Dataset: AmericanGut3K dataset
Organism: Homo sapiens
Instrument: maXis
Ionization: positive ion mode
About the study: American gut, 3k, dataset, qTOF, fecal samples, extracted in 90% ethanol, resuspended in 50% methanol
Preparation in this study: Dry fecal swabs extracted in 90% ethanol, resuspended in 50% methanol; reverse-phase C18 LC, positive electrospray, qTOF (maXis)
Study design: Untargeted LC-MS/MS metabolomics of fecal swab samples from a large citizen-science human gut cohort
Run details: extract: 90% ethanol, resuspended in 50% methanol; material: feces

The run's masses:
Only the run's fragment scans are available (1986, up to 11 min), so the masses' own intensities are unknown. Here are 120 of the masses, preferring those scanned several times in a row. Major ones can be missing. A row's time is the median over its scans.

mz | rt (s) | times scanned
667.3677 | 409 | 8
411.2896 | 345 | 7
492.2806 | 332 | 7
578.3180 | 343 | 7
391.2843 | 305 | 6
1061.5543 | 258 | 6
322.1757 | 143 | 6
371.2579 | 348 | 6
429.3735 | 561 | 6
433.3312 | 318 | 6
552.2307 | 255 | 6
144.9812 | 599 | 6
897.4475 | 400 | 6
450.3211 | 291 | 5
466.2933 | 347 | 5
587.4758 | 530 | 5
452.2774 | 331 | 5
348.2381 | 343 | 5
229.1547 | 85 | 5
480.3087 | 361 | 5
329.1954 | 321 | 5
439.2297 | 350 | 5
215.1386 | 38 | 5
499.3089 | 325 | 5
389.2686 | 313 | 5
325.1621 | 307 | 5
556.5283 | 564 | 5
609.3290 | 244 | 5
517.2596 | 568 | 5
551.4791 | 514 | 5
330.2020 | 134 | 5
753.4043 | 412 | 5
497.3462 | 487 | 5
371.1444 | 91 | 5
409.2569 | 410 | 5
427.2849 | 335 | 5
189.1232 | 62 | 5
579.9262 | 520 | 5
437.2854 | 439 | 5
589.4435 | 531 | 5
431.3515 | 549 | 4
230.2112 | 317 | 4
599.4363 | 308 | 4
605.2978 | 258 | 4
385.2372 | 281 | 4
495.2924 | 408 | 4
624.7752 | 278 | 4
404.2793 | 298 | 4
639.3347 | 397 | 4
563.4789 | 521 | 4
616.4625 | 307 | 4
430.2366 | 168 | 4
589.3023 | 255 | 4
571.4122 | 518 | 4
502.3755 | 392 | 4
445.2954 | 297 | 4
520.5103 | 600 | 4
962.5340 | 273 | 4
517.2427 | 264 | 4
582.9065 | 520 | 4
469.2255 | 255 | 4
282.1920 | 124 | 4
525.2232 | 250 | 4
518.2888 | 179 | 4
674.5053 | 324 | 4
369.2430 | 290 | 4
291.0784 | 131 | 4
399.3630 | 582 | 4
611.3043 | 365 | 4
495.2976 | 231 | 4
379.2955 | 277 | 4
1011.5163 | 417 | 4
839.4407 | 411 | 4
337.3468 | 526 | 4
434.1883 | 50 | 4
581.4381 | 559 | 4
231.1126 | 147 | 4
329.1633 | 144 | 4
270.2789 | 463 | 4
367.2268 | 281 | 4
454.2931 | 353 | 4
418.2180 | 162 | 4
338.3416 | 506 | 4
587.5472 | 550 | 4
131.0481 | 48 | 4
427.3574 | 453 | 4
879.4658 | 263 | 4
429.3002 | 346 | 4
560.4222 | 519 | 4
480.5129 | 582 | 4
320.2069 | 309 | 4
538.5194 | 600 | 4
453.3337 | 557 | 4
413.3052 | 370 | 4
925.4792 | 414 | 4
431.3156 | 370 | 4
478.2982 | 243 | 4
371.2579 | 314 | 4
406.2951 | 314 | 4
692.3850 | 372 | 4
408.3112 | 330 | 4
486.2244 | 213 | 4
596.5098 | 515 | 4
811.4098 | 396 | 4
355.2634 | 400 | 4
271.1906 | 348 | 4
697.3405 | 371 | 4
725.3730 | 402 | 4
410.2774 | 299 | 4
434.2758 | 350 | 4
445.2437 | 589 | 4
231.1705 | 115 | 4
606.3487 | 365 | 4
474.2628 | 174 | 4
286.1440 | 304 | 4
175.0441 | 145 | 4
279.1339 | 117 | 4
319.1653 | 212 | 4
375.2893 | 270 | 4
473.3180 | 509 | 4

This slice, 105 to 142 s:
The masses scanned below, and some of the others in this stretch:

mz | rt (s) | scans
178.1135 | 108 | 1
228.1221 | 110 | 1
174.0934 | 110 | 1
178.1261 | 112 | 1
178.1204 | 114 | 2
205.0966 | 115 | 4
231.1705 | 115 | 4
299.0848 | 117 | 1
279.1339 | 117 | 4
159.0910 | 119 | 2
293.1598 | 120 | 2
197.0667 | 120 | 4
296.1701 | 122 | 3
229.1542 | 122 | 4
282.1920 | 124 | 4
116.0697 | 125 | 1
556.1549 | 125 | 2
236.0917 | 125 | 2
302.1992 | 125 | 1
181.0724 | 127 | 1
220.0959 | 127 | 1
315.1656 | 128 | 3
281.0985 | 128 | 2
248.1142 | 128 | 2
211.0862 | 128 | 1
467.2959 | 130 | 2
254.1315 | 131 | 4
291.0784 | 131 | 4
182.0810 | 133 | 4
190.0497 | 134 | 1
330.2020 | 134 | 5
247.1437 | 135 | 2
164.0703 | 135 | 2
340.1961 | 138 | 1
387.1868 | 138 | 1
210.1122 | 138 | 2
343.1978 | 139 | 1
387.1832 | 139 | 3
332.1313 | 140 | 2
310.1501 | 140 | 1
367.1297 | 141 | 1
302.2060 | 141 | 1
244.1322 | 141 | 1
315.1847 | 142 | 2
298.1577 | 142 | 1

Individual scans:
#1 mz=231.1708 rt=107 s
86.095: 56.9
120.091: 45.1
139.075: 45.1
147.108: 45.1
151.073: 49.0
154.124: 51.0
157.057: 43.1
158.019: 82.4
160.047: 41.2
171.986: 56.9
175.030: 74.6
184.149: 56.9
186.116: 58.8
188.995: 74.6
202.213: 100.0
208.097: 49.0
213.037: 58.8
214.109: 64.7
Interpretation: Ion formula probably C11H23N2O3+. This scan alone may not settle the call.

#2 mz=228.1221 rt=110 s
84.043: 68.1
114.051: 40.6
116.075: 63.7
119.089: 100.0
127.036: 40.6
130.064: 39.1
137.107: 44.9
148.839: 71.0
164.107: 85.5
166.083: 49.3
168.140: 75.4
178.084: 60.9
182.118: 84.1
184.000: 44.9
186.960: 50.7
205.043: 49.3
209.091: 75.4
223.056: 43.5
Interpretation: Precursor loses CH2O2 + H2O to 164.107. By mass alone: 137.107 C8H13N2+.

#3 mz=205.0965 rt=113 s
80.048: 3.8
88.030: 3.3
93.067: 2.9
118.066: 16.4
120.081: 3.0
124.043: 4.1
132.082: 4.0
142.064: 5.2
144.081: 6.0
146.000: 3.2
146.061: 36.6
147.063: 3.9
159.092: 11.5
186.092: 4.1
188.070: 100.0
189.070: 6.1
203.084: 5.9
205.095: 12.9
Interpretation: Likely Tryptophan, NC(Cc1c[nH]c2ccccc12)C(=O)O (C11H12N2O2, [M+H]+). Estimated probability 0.82. Class: Indoles and derivatives.
Assigned peaks:
- 205.095 C11H13N2O2+ (precursor)
- 188.070 C11H10NO2+
- 159.092 C10H11N2+ tryptophan immonium
- 146.061 C9H8NO+
- 144.081 C10H10N+
- 142.064 C10H8N+
Structure candidates for C11H12N2O2 [M+H]+, most likely first:
- Tryptophan, NC(Cc1c[nH]c2ccccc12)C(=O)O (0.82)
- other (0.18)

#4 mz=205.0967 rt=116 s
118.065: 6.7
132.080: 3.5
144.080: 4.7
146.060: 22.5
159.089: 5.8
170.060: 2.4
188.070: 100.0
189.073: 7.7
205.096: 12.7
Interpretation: Tryptophan, C11H12N2O2, [M+H]+, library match (level 2). SMILES NC(Cc1c[nH]c2ccccc12)C(=O)O Ambiguous: O=C(O)CNCc1c[nH]c2ccccc12 fits too. Compound class: Organoheterocyclic compounds / Indoles and derivatives.
Assigned peaks:
- 205.096 C11H13N2O2+ (precursor)
- 188.070 C11H10NO2+
- 170.060 C11H8NO+
- 146.060 C9H8NO+
- 144.080 C10H10N+
- 132.080 C9H10N+
- 118.065 C8H8N+

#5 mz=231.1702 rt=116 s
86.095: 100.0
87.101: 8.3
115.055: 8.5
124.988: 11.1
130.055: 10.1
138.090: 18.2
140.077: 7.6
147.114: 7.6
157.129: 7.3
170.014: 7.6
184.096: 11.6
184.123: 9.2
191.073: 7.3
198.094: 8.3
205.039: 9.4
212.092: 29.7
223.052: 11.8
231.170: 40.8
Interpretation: Likely formula C11H22N2O3 ([M+H]+, ion C11H23N2O3+). Estimated probability 0.82. Class: Carboxylic acids and derivatives.
Assigned peaks:
- 231.170 C11H23N2O3+ (precursor)
- 86.095 C5H12N+

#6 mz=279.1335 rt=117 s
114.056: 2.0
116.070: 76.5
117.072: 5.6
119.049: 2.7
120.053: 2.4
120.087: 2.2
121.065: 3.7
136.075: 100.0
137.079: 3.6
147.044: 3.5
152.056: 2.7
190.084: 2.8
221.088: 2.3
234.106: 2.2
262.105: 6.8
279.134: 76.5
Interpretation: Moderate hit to tyrosyl-proline, NC(Cc1ccc(O)cc1)C(=O)N1CCCC1C(=O)O; C14H18N2O4 as [M+H]+. The formula is firmer than the structure. Class: Carboxylic acids and derivatives.
Assigned peaks:
- 279.134 C14H19N2O4+ (precursor)
- 147.044 C9H7O2+
- 136.075 C8H10NO+
- 121.065 C8H9O+
- 119.049 C8H7O+
- 116.070 C5H10NO2+

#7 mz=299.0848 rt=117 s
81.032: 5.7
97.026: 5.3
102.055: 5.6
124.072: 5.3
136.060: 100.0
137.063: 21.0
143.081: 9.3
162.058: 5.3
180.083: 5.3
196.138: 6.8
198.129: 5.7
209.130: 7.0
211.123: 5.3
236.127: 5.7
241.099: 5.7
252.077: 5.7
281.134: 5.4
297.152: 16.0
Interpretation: By mass alone: 143.081 C6H11N2O2+, 102.055 C4H8NO2+.

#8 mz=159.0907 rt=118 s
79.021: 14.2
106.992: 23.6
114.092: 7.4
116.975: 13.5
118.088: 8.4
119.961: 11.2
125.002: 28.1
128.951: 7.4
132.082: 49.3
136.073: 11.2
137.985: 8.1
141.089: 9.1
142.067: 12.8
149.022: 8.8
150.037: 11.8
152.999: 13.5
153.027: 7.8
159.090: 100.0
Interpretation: Ion formula probably C10H11N2+. This scan alone may not settle the call.

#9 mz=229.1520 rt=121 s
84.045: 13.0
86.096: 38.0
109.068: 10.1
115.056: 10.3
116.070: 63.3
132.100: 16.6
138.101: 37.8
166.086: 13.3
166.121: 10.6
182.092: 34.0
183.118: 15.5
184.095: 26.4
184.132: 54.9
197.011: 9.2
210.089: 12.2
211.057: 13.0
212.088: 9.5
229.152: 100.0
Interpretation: By mass alone: 116.070 C5H10NO2+, 86.096 C5H12N+.

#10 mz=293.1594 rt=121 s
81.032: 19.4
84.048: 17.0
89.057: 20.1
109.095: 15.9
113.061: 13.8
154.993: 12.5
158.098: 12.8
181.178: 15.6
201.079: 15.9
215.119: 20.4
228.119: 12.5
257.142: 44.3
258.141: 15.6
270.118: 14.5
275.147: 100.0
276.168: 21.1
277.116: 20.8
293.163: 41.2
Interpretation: Precursor loses H2O to 275.147.

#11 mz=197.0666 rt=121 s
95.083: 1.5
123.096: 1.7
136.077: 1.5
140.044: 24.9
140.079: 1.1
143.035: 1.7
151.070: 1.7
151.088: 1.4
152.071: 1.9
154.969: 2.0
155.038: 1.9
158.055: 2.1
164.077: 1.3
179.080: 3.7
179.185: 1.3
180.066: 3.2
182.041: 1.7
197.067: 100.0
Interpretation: Likely formula C7H8N4O3 ([M+H]+, ion C7H9N4O3+). Estimated probability 0.93.
Assigned peaks:
- 197.067 C7H9N4O3+ (precursor)
- 158.055 C5H8N3O3+
- 140.044 C5H6N3O2+
Structure candidates for C7H8N4O3 [M+H]+, most likely first:
- 1,7-dimethyluric acid, Cn1c(=O)[nH]c2[nH]c(=O)n(C)c2c1=O (0.26)
- 1,9-dimethyluric acid, Cn1c(=O)[nH]c2c([nH]c(=O)n2C)c1=O (0.22)
- other (0.52)

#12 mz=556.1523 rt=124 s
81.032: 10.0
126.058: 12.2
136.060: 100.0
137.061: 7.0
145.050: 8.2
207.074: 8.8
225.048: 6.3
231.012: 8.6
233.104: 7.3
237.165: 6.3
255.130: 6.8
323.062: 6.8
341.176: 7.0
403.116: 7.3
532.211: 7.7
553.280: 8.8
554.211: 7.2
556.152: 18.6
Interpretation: Ion formula probably C20H27N7O10P+. This scan alone may not settle the call. Estimated probability 0.68.
Assigned peaks:
- 556.152 C20H27N7O10P+ (precursor)
- 145.050 C7H5N4+
- 136.060 C4H10NO4+
- 81.032 C3H3N3+•
Structure candidates for C20H26N7O10P [M+H]+, most likely first:
- Cc1cn(C2CC(OP(=O)(O)OCC3OC(n4cnc5c(N)ncnc54)CC3O)C(CO)O2)c(=O)[nH]c1=O (0.24)
- Cc1cn(C2CC(O)C(COP(=O)(O)OC3CC(n4cnc5c(N)ncnc54)OC3CO)O2)c(=O)[nH]c1=O (0.07)
- Cc1cn(C2CC(O)C(COP(=O)(O)OCC3OC(n4cnc5c(N)ncnc54)CC3O)O2)c(=O)[nH]c1=O (0.03)
- Cc1cn(C2CC(O)C(COP(=O)(O)OC3CC(n4cnc5cnc(N)nc54)OC3CO)O2)c(=O)[nH]c1=O (0.03)
- Cc1cn(C2CC(CO)C(OP(=O)(O)OCC3OC(n4cnc5c(N)ncnc54)CC3O)O2)c(=O)[nH]c1=O (0.03)
- other (0.60)

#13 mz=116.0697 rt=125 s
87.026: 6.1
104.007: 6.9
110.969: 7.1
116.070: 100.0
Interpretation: Ion formula probably C5H10NO2+. May be an in-source fragment.

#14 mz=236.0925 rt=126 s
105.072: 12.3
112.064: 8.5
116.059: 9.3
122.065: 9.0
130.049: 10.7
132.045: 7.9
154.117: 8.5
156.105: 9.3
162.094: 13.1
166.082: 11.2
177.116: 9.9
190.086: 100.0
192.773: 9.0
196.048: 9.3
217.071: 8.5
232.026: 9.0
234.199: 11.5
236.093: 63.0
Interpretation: Precursor loses CH2O2 to 190.086. By mass alone: 130.049 C5H8NO3+. Tentative formulas, best first: C12H14NO4+, score 0.42.

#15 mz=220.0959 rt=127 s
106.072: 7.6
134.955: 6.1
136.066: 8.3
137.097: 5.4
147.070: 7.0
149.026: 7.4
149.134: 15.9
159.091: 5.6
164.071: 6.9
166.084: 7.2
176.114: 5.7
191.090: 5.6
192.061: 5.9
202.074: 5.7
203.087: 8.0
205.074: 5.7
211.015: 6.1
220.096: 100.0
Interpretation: By mass alone: 159.091 C10H11N2+.

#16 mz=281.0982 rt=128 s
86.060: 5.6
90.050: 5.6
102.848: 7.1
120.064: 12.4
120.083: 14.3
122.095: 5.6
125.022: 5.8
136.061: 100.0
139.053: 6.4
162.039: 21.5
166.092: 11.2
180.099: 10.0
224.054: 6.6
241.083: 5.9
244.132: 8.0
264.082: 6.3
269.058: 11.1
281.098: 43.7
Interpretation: Likely formula C10H12N6O4 ([M+H]+, ion C10H13N6O4+). This scan alone may not settle the call. Estimated probability 0.80.
Assigned peaks:
- 281.098 C10H13N6O4+ (precursor)
- 125.022 C6H5O3+
- 86.060 C4H8NO+
Structure candidates for C10H12N6O4 [M+H]+, most likely first:
- 3-hydroxy-2-(7H-purin-6-ylcarbamoylamino)butanoic acid, CC(O)C(NC(=O)Nc1ncnc2nc[nH]c12)C(=O)O (0.22)
- other (0.78)

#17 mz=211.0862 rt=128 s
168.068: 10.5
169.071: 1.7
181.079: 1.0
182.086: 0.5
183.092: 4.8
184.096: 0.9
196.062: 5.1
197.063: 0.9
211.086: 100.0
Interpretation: Level 2: Pyocyanin | C13H10N2O | [M+H]+ | Cn1c2cccc(=O)c-2nc2ccccc21. Compound class: Organoheterocyclic compounds / Diazanaphthalenes.
Assigned peaks:
- 211.086 C13H11N2O+ (precursor)
- 196.062 C12H8N2O+•
- 183.092 C12H11N2+
- 168.068 C11H8N2+•

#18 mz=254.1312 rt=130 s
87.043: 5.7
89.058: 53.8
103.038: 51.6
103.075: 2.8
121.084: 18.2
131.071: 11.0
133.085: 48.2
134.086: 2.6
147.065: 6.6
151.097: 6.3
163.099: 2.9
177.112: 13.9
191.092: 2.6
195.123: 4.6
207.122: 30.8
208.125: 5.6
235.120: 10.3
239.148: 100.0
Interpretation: Not annotated.

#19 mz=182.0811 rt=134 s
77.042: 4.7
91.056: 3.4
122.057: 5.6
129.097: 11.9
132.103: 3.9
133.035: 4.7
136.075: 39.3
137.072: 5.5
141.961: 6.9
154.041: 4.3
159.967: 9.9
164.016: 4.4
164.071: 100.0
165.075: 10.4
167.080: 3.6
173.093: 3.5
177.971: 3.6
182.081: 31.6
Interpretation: Likely formula C9H11NO3 ([M+H]+, ion C9H12NO3+). This scan alone may not settle the call. Estimated probability 0.82.
Assigned peaks:
- 182.081 C9H12NO3+ (precursor)
- 164.071 C9H10NO2+
- 136.075 C8H10NO+

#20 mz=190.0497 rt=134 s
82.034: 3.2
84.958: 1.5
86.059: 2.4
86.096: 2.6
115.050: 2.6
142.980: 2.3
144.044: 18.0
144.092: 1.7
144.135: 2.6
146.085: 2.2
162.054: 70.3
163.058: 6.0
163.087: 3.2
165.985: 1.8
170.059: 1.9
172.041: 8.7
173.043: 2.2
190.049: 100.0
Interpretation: [M+H]+ of C10H7NO3; best candidate, uncertain: Kynurenic acid, O=C(O)c1cc(=O)c2ccccc2[nH]1. This scan alone may not settle the call. Estimated probability 0.54.
Assigned peaks:
- 190.049 C10H8NO3+ (precursor)
- 162.054 C9H8NO2+
- 144.044 C9H6NO+
Structure candidates for C10H7NO3 [M+H]+, most likely first:
- Kynurenic acid, O=C(O)c1cc(=O)c2ccccc2[nH]1 (0.54)
- 8-hydroxy-2-quinolinecarboxylic acid, O=C(O)c1ccc2cccc(O)c2n1 (0.10)
- other (0.36)

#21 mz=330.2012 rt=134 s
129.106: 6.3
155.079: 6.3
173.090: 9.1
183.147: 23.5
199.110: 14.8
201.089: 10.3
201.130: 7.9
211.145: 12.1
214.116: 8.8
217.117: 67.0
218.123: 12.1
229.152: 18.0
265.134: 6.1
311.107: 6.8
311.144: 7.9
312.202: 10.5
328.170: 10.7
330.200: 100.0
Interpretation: Ion formula probably C15H28N3O5+. This scan alone may not settle the call.

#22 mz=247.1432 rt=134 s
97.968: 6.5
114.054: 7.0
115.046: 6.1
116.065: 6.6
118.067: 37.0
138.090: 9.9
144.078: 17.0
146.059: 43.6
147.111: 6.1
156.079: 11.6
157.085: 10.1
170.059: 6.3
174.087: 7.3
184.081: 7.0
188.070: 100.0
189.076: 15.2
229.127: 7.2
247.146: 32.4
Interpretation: Composition C14H19N2O2+; not identified further. Estimated probability 0.98.
Assigned peaks:
- 247.146 C14H19N2O2+ (precursor)
- 188.070 C11H10NO2+
- 170.059 C11H8NO+
- 146.059 C9H8NO+
- 138.090 C8H12NO+
- 114.054 C5H8NO2+

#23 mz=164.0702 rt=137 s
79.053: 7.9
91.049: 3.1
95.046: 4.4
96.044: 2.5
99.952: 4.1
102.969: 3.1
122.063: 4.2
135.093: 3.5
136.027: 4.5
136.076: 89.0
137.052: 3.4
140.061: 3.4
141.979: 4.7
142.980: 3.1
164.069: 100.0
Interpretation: Elutes with scan 19, and the two masses fit one molecule, C9H11NO3, as [M+H]+ there and [M+H-H2O]+ here. That would make the ion C9H10NO2+.
Assigned peaks:
- 164.069 C9H10NO2+ (precursor)
- 136.076 C8H10NO+
Structure candidates for C9H9NO2 [M+H]+, most likely first:
- 2-methyl-2,3-dihydrofuro[3,2-b]pyridine-6-carbaldehyde, CC1Cc2ncc(C=O)cc2O1 (0.18)
- 6-methyl-4H-1,2-benzoxazin-3-one, Cc1ccc2c(c1)CC(=O)NO2 (0.04)
- 6-acetyl-4-methylpyridine-3-carbaldehyde, CC(=O)c1cc(C)c(C=O)cn1 (0.03)
- other (0.75)

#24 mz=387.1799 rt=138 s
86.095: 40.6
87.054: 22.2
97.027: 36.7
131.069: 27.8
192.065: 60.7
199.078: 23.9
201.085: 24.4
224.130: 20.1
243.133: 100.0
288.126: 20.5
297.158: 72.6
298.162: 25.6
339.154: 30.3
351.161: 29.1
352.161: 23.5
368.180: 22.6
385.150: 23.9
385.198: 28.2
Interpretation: Not annotated.

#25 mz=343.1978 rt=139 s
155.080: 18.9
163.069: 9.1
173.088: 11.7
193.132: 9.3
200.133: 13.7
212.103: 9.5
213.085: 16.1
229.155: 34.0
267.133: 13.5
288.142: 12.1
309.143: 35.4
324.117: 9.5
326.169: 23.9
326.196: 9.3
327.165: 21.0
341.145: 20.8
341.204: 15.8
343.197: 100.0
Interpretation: Ion formula probably C15H27N4O5+. This scan alone may not settle the call.

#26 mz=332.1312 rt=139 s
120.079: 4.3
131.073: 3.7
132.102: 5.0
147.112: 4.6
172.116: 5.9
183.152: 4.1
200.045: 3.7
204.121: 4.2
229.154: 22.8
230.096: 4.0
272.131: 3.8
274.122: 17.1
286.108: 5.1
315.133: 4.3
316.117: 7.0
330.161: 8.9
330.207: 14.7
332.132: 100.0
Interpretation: By mass alone: 147.112 C6H15N2O2+.

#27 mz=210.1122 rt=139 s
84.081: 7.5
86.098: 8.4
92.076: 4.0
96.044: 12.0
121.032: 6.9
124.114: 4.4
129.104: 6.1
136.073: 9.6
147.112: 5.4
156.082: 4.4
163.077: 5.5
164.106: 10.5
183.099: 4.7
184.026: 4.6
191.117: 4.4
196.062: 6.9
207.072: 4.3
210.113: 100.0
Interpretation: Likely formula C11H15NO3 ([M+H]+, ion C11H16NO3+).

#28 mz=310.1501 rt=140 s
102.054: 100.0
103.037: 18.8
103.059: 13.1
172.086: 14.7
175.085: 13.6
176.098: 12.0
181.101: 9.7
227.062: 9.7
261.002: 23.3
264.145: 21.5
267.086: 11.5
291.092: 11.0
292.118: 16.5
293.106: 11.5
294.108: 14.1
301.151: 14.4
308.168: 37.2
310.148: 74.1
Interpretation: Precursor loses CH2O2 to 264.145. By mass alone: 102.054 C4H8NO2+.

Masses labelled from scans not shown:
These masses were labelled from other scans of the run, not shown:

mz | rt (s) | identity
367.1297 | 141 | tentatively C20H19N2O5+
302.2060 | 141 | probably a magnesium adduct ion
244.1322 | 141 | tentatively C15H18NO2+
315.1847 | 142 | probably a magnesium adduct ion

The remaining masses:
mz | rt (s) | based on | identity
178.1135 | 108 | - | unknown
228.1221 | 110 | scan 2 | unknown
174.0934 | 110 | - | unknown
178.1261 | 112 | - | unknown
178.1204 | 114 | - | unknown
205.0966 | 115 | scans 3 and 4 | likely Tryptophan, C11H12N2O2 [M+H]+
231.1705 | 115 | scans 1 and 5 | probably C11H22N2O3 [M+H]+
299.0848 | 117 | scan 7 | unknown
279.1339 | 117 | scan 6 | tentatively tyrosyl-proline or an isomer, C14H18N2O4 [M+H]+
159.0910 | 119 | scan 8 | tentatively C10H11N2+
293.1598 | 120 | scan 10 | unknown
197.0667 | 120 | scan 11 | probably C7H8N4O3 [M+H]+
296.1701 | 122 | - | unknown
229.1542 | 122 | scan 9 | unknown
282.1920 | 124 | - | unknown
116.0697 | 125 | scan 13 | tentatively C5H10NO2+
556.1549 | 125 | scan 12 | tentatively C20H27N7O10P+
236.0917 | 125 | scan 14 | unknown
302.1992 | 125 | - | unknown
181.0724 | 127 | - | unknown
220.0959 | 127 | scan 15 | unknown
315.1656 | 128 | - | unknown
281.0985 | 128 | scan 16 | probably C10H12N6O4 [M+H]+
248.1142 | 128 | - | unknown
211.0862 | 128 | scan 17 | putatively Pyocyanin, C13H10N2O [M+H]+
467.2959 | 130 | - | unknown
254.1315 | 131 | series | probably an ethoxylated polymer, in a series with steps of C2H4O
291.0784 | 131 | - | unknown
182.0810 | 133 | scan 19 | probably C9H11NO3 [M+H]+
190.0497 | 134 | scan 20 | tentatively Kynurenic acid, C10H7NO3 [M+H]+
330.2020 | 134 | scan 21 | tentatively C15H28N3O5+
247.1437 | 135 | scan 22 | C14H19N2O2+
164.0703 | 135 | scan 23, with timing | probably [M+H-H2O]+ of the molecule that gives 182.0810 (C9H11NO3)
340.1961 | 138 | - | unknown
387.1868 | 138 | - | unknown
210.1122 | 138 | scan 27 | probably C11H15NO3 [M+H]+
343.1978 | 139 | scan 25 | tentatively C15H27N4O5+
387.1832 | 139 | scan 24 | unknown
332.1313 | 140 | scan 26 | unknown
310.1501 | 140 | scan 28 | unknown
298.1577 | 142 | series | probably an ethoxylated polymer, in a series with steps of C2H4O

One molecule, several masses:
- At 133 s, 2 masses probably come from one molecule, C9H11NO3: 182.0810 [M+H]+ and 164.0703 [M+H-H2O]+.